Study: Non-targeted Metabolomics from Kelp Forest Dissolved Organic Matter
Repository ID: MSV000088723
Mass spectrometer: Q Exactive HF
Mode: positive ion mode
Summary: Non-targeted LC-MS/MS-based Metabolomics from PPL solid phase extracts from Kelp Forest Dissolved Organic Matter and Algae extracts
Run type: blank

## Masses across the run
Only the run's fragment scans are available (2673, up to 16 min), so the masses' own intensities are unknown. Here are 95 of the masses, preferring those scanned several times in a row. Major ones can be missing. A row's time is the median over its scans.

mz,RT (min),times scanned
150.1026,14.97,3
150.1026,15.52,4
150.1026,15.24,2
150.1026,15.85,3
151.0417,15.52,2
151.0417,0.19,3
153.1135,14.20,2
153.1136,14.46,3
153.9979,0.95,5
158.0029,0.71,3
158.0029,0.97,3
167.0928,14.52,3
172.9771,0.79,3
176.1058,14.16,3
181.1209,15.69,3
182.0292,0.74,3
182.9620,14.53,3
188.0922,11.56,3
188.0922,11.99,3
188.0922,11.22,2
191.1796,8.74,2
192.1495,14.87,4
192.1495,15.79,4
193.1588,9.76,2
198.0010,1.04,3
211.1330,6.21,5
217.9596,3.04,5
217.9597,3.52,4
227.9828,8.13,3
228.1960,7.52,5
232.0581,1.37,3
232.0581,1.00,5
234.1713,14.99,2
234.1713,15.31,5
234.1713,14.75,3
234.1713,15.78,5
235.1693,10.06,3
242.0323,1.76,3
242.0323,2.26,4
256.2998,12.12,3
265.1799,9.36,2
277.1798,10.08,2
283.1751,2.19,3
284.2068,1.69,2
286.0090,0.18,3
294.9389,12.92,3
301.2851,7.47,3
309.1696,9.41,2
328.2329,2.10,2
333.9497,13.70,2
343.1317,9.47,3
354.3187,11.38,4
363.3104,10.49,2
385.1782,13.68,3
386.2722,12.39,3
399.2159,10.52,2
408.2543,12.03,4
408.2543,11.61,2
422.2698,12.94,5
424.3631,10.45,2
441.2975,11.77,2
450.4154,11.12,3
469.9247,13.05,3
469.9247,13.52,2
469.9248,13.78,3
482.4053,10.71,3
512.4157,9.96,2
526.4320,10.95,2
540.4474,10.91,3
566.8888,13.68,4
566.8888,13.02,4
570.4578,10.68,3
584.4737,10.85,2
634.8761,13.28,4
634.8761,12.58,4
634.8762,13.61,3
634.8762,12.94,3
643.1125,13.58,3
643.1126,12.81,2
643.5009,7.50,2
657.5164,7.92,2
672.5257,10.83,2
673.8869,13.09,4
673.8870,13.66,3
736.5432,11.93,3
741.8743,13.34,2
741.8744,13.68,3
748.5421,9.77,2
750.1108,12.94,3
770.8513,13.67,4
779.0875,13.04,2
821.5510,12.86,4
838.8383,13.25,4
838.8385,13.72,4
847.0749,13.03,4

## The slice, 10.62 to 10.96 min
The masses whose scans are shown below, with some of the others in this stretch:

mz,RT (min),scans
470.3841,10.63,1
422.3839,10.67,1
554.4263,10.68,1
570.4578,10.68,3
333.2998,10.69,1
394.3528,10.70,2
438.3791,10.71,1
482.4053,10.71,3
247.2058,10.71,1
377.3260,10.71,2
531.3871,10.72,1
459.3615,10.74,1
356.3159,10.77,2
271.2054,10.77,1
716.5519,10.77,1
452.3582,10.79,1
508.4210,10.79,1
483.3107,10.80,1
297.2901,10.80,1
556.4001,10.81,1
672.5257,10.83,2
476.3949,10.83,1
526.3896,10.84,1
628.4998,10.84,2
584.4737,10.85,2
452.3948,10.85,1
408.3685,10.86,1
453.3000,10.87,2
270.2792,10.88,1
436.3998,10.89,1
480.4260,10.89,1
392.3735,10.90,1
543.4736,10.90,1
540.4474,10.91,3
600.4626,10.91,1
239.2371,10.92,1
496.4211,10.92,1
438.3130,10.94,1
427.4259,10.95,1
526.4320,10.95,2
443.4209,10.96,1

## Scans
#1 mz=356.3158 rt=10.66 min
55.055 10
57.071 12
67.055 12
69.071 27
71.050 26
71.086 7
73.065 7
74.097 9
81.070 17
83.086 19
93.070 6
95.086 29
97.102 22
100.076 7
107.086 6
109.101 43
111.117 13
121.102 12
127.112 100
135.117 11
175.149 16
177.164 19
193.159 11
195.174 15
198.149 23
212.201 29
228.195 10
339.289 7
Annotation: Ion formula C21H42NO3+; adduct and structure open. (p = 0.94).
Fragment ions:
- 55.055 C4H7+
- 57.071 C4H9+
- 67.055 C5H7+
- 69.071 C5H9+
- 71.050 C4H7O+
- 71.086 C5H11+
- 73.065 C4H9O+
- 81.070 C6H9+
- 83.086 C6H11+
- 93.070 C7H9+
- 95.086 C7H11+
- 97.102 C7H13+
- 107.086 C8H11+
- 109.101 C8H13+
- 111.117 C8H15+
- 121.102 C9H13+
- 127.112 C8H15O+
- 135.117 C10H15+
- 175.149 C13H19+
- 177.164 C13H21+
- 193.159 C13H21O+
- 195.174 C13H23O+
- 198.149 C11H20NO2+
- 212.201 C13H26NO+

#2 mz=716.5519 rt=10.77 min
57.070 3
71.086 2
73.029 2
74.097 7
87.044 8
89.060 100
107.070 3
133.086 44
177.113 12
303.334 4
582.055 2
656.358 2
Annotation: Ion C36H78NO12+, likely [M+NH4]+ of C36H74O12; structure open. (p = 0.74). Class: Organooxygen compounds.
Possible structures for C36H74O12 [M+NH4]+ (probability):
- CCCCCCCCCCCCCCOCCOCCOCCOCCOCCOCCOCCOCCOCCOCCOCCO, p=0.46
- something else, p=0.54
Fragment ions:
- 87.044 C4H7O2+
- 89.060 C4H9O2+
- 133.086 C6H13O3+
- 177.113 C8H17O4+

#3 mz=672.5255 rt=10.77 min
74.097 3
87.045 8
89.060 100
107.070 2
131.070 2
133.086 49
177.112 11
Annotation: Ion C34H74NO11+, likely [M+NH4]+ of C34H70O11; structure open. (p = 0.91). Class: Organooxygen compounds.
Possible structures for C34H70O11 [M+NH4]+ (probability):
- CCCCCCCCCCCCCCOCCOCCOCCOCCOCCOCCOCCOCCOCCOCCO, p=0.28
- CCCCCCCCCCCCC(C)OCCOCCOCCOCCOCCOCCOCCOCCOCCOCCO (in silico), p=0.05
- something else, p=0.67
Fragment ions:
- 87.045 C4H7O2+
- 89.060 C4H9O2+
- 133.086 C6H13O3+
- 177.112 C8H17O4+

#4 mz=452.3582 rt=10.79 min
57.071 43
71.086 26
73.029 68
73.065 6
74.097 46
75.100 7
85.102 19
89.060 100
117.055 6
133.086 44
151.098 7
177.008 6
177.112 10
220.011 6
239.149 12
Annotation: Ion formula probably C23H50NO7+. (p = 0.53).
Fragment ions:
- 57.071 C4H9+
- 71.086 C5H11+
- 73.029 C3H5O2+
- 73.065 C4H9O+
- 85.102 C6H13+
- 89.060 C4H9O2+
- 117.055 C5H9O3+
- 133.086 C6H13O3+
- 151.098 C6H15O4+
- 177.112 C8H17O4+

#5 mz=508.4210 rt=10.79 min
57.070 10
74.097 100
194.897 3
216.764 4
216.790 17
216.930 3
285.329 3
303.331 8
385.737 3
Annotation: Ion formula probably C27H58NO7+. This ion alone may not settle the call. (p = 0.83).
Fragment ions:
- 57.070 C4H9+
- 74.097 C4H12N+

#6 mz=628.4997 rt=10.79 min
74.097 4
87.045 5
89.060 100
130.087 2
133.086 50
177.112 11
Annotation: [M+NH4]+ of C32H66O10; a weak lead is CCCCCCCCCCCCCCOCCOCCOCCOCCOCCOCCOCCOCCOCCO or something close to it. (p = 0.66). Class: Organooxygen compounds.
Fragment ions:
- 87.045 C4H7O2+
- 89.060 C4H9O2+
- 133.086 C6H13O3+
- 177.112 C8H17O4+

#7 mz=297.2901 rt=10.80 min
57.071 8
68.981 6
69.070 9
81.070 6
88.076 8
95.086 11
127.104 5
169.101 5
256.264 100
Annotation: Ion formula probably C18H37N2O+. (p = 0.77).
Fragment ions:
- 57.071 C4H9+
- 69.070 C5H9+
- 81.070 C6H9+
- 88.076 C4H10NO+
- 95.086 C7H11+
- 256.264 C16H34NO+ (loss of C2H3N)

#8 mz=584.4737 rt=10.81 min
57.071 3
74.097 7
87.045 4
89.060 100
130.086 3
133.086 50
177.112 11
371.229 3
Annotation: [M+NH4]+ of C30H62O9; a weak lead is CCCCCCCCCCCCCCOCCOCCOCCOCCOCCOCCOCCOCCO or something close to it. (p = 0.60). Class: Organooxygen compounds.
Fragment ions:
- 89.060 C4H9O2+
- 133.086 C6H13O3+
- 177.112 C8H17O4+

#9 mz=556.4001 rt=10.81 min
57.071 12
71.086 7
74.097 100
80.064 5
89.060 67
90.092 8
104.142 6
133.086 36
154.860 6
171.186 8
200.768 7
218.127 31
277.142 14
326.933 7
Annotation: Low-mass fragments fit 171.186 C10H23N2+, 133.086 C6H13O3+, 90.092 C4H12NO+, 89.060 C4H9O2+, 74.097 C4H12N+, 71.086 C5H11+. Possible markers: 133.086 (polyethylene glycol unit), 89.060 (polyethylene glycol unit).

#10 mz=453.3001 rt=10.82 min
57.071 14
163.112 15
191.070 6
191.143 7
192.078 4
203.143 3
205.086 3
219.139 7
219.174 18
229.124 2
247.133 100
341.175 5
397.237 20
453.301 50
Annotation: Ion C29H41O4+, likely [M+H]+ of C29H40O4; structure open. (p = 0.81).
Fragment ions:
- 57.071 C4H9+
- 163.112 C11H15O+
- 191.070 C11H11O3+
- 191.143 C13H19O+
- 219.139 C14H19O2+
- 219.174 C15H23O+
- 247.133 C15H19O3+
- 341.175 C21H25O4+
- 453.301 C29H41O4+ (precursor)

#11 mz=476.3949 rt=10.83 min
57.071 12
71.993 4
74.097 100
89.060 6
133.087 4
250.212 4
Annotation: Low-mass fragments fit 89.060 C4H9O2+, 74.097 C4H12N+. Candidate ion formulas, none certain: C26H54NO6+, score 0.62.

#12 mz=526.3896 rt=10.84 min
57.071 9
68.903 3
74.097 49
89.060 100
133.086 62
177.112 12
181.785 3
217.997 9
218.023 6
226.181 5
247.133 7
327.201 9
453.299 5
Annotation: Low-mass fragments fit 133.086 C6H13O3+, 89.060 C4H9O2+, 74.097 C4H12N+. Possible markers: 133.086 (polyethylene glycol unit), 89.060 (polyethylene glycol unit).

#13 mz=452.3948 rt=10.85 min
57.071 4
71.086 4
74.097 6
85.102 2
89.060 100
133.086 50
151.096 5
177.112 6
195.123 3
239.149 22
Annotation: [M+NH4]+ of C24H50O6; probably CCCCCCCCCCCCCCOCCOCCOCCOCCOCCO or a near isomer. (p = 0.74). Class: Organooxygen compounds.
Fragment ions:
- 57.071 C4H9+
- 151.096 C6H15O4+
- 239.149 C10H23O6+

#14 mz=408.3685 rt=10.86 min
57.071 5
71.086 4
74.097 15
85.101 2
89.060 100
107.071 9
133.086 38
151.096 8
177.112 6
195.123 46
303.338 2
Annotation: [M+NH4]+ of C22H46O5; a weak lead is 2-[2-[2-(2-tetradecoxyethoxy)ethoxy]ethoxy]ethanol, CCCCCCCCCCCCCCOCCOCCOCCOCCO or something close to it. (p = 0.64). Class: Organooxygen compounds.
Fragment ions:
- 57.071 C4H9+
- 107.071 C4H11O3+
- 151.096 C6H15O4+
- 195.123 C8H19O5+

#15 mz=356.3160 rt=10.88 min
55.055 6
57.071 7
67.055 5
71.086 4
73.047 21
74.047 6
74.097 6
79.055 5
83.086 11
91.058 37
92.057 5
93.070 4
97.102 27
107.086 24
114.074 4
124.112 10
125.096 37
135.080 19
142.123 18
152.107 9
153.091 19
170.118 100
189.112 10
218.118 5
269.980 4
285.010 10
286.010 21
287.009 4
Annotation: Ion C21H42NO3+, likely [M+H]+ of C21H41NO3; structure open. (p = 0.92). Class: Fatty Acyls.
Possible structures for C21H41NO3 [M+H]+ (probability):
- CCCCCCCCCCCCOC(=O)CCCCCCCC(N)=O (in silico), p=0.13
- something else, p=0.87
Fragment ions:
- 55.055 C4H7+
- 57.071 C4H9+
- 67.055 C5H7+
- 71.086 C5H11+
- 74.097 C4H12N+
- 79.055 C6H7+
- 83.086 C6H11+
- 93.070 C7H9+
- 97.102 C7H13+
- 107.086 C8H11+
- 124.112 C8H14N+
- 125.096 C8H13O+
- 135.080 C9H11O+
- 142.123 C8H16NO+
- 152.107 C9H14NO+
- 153.091 C9H13O2+
- 170.118 C9H16NO2+

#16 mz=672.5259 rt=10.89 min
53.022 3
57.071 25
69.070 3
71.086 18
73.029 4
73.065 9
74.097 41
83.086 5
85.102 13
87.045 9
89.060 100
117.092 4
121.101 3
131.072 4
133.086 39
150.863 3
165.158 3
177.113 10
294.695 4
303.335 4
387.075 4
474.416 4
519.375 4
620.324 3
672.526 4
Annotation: Ion formula C34H74NO11+; adduct and structure open. (p = 0.99). Class: Organooxygen compounds.
Fragment ions:
- 57.071 C4H9+
- 71.086 C5H11+
- 73.065 C4H9O+
- 83.086 C6H11+
- 85.102 C6H13+
- 87.045 C4H7O2+
- 89.060 C4H9O2+
- 133.086 C6H13O3+
- 177.113 C8H17O4+
- 672.526 C34H74NO11+ (precursor)

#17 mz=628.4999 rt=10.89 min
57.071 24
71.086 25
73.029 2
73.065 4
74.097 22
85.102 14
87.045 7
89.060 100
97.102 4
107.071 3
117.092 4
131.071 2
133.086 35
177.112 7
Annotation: Ion formula C32H70NO10+; adduct and structure open. (p = 0.99). Class: Organooxygen compounds.
Fragment ions:
- 57.071 C4H9+
- 71.086 C5H11+
- 73.065 C4H9O+
- 85.102 C6H13+
- 87.045 C4H7O2+
- 89.060 C4H9O2+
- 133.086 C6H13O3+
- 177.112 C8H17O4+

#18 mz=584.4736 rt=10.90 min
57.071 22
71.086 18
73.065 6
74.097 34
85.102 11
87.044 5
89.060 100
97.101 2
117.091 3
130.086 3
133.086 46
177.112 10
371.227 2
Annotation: Ion formula C30H66NO9+; adduct and structure open. (p = 1.00). Class: Organooxygen compounds.
Fragment ions:
- 57.071 C4H9+
- 71.086 C5H11+
- 73.065 C4H9O+
- 85.102 C6H13+
- 87.044 C4H7O2+
- 89.060 C4H9O2+
- 133.086 C6H13O3+
- 177.112 C8H17O4+

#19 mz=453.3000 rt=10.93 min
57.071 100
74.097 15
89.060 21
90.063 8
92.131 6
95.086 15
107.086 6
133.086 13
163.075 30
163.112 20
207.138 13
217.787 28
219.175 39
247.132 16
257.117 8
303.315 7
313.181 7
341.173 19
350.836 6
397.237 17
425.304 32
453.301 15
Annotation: Ion formula probably C29H41O4+. (p = 0.80).
Fragment ions:
- 57.071 C4H9+
- 95.086 C7H11+
- 107.086 C8H11+
- 163.075 C10H11O2+
- 163.112 C11H15O+
- 207.138 C13H19O2+
- 219.175 C15H23O+
- 257.117 C16H17O3+
- 313.181 C20H25O3+
- 397.237 C25H33O4+ (loss of C4H8)
- 453.301 C29H41O4+ (precursor)

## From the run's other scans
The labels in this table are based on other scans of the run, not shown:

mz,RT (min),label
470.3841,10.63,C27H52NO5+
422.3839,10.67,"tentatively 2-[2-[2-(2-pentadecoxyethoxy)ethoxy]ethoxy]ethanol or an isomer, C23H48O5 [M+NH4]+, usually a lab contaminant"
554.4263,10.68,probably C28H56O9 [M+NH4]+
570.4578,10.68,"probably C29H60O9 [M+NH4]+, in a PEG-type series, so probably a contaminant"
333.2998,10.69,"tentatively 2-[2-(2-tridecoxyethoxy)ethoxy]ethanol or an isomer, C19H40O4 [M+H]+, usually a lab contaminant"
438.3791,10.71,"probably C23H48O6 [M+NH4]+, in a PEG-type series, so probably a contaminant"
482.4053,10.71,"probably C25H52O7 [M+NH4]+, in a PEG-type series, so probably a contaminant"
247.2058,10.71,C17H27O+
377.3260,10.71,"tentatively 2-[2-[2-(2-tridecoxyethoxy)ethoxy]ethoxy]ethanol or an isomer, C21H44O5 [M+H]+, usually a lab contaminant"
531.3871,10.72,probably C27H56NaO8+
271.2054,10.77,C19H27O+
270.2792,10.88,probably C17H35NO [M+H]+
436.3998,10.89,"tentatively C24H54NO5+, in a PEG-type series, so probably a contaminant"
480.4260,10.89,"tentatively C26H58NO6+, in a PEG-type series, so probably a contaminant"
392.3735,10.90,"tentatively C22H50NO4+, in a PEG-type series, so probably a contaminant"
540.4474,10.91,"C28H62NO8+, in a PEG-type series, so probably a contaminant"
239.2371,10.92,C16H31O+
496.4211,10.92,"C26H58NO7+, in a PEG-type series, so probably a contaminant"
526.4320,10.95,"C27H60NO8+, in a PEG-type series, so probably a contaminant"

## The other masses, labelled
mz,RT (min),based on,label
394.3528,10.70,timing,"probably [M+NH4]+ of the molecule that gives 377.3260 (C21H44O5), usually a lab contaminant"
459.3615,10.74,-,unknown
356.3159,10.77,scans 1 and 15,probably C21H41NO3 [M+H]+
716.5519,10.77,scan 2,"probably C36H74O12 [M+NH4]+, in a PEG-type series, so probably a contaminant"
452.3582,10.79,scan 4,tentatively C23H50NO7+
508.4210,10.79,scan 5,tentatively C27H58NO7+
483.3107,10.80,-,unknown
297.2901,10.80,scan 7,tentatively C18H37N2O+
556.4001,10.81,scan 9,unknown
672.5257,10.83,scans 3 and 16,"probably C34H70O11 [M+NH4]+, in a PEG-type series, so probably a contaminant"
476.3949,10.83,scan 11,unknown
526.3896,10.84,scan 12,unknown
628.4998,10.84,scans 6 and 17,"tentatively CCCCCCCCCCCCCCOCCOCCOCCOCCOCCOCCOCCOCCOCCO or an isomer, C32H66O10 [M+NH4]+, usually a lab contaminant"
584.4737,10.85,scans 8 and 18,"tentatively CCCCCCCCCCCCCCOCCOCCOCCOCCOCCOCCOCCOCCO or an isomer, C30H62O9 [M+NH4]+, usually a lab contaminant"
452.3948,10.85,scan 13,"likely CCCCCCCCCCCCCCOCCOCCOCCOCCOCCO or an isomer, C24H50O6 [M+NH4]+, usually a lab contaminant"
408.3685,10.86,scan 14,"tentatively 2-[2-[2-(2-tetradecoxyethoxy)ethoxy]ethoxy]ethanol or an isomer, C22H46O5 [M+NH4]+, usually a lab contaminant"
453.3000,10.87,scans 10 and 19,probably C29H40O4 [M+H]+
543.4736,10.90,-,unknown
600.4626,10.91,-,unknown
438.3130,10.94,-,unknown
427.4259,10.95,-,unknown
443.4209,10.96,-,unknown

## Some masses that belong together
- At 10.71 min, 2 masses probably come from one molecule, tentatively 2-[2-[2-(2-tridecoxyethoxy)ethoxy]ethoxy]ethanol or an isomer (C21H44O5), usually a lab contaminant: 377.3260 [M+H]+ and 394.3528 [M+NH4]+.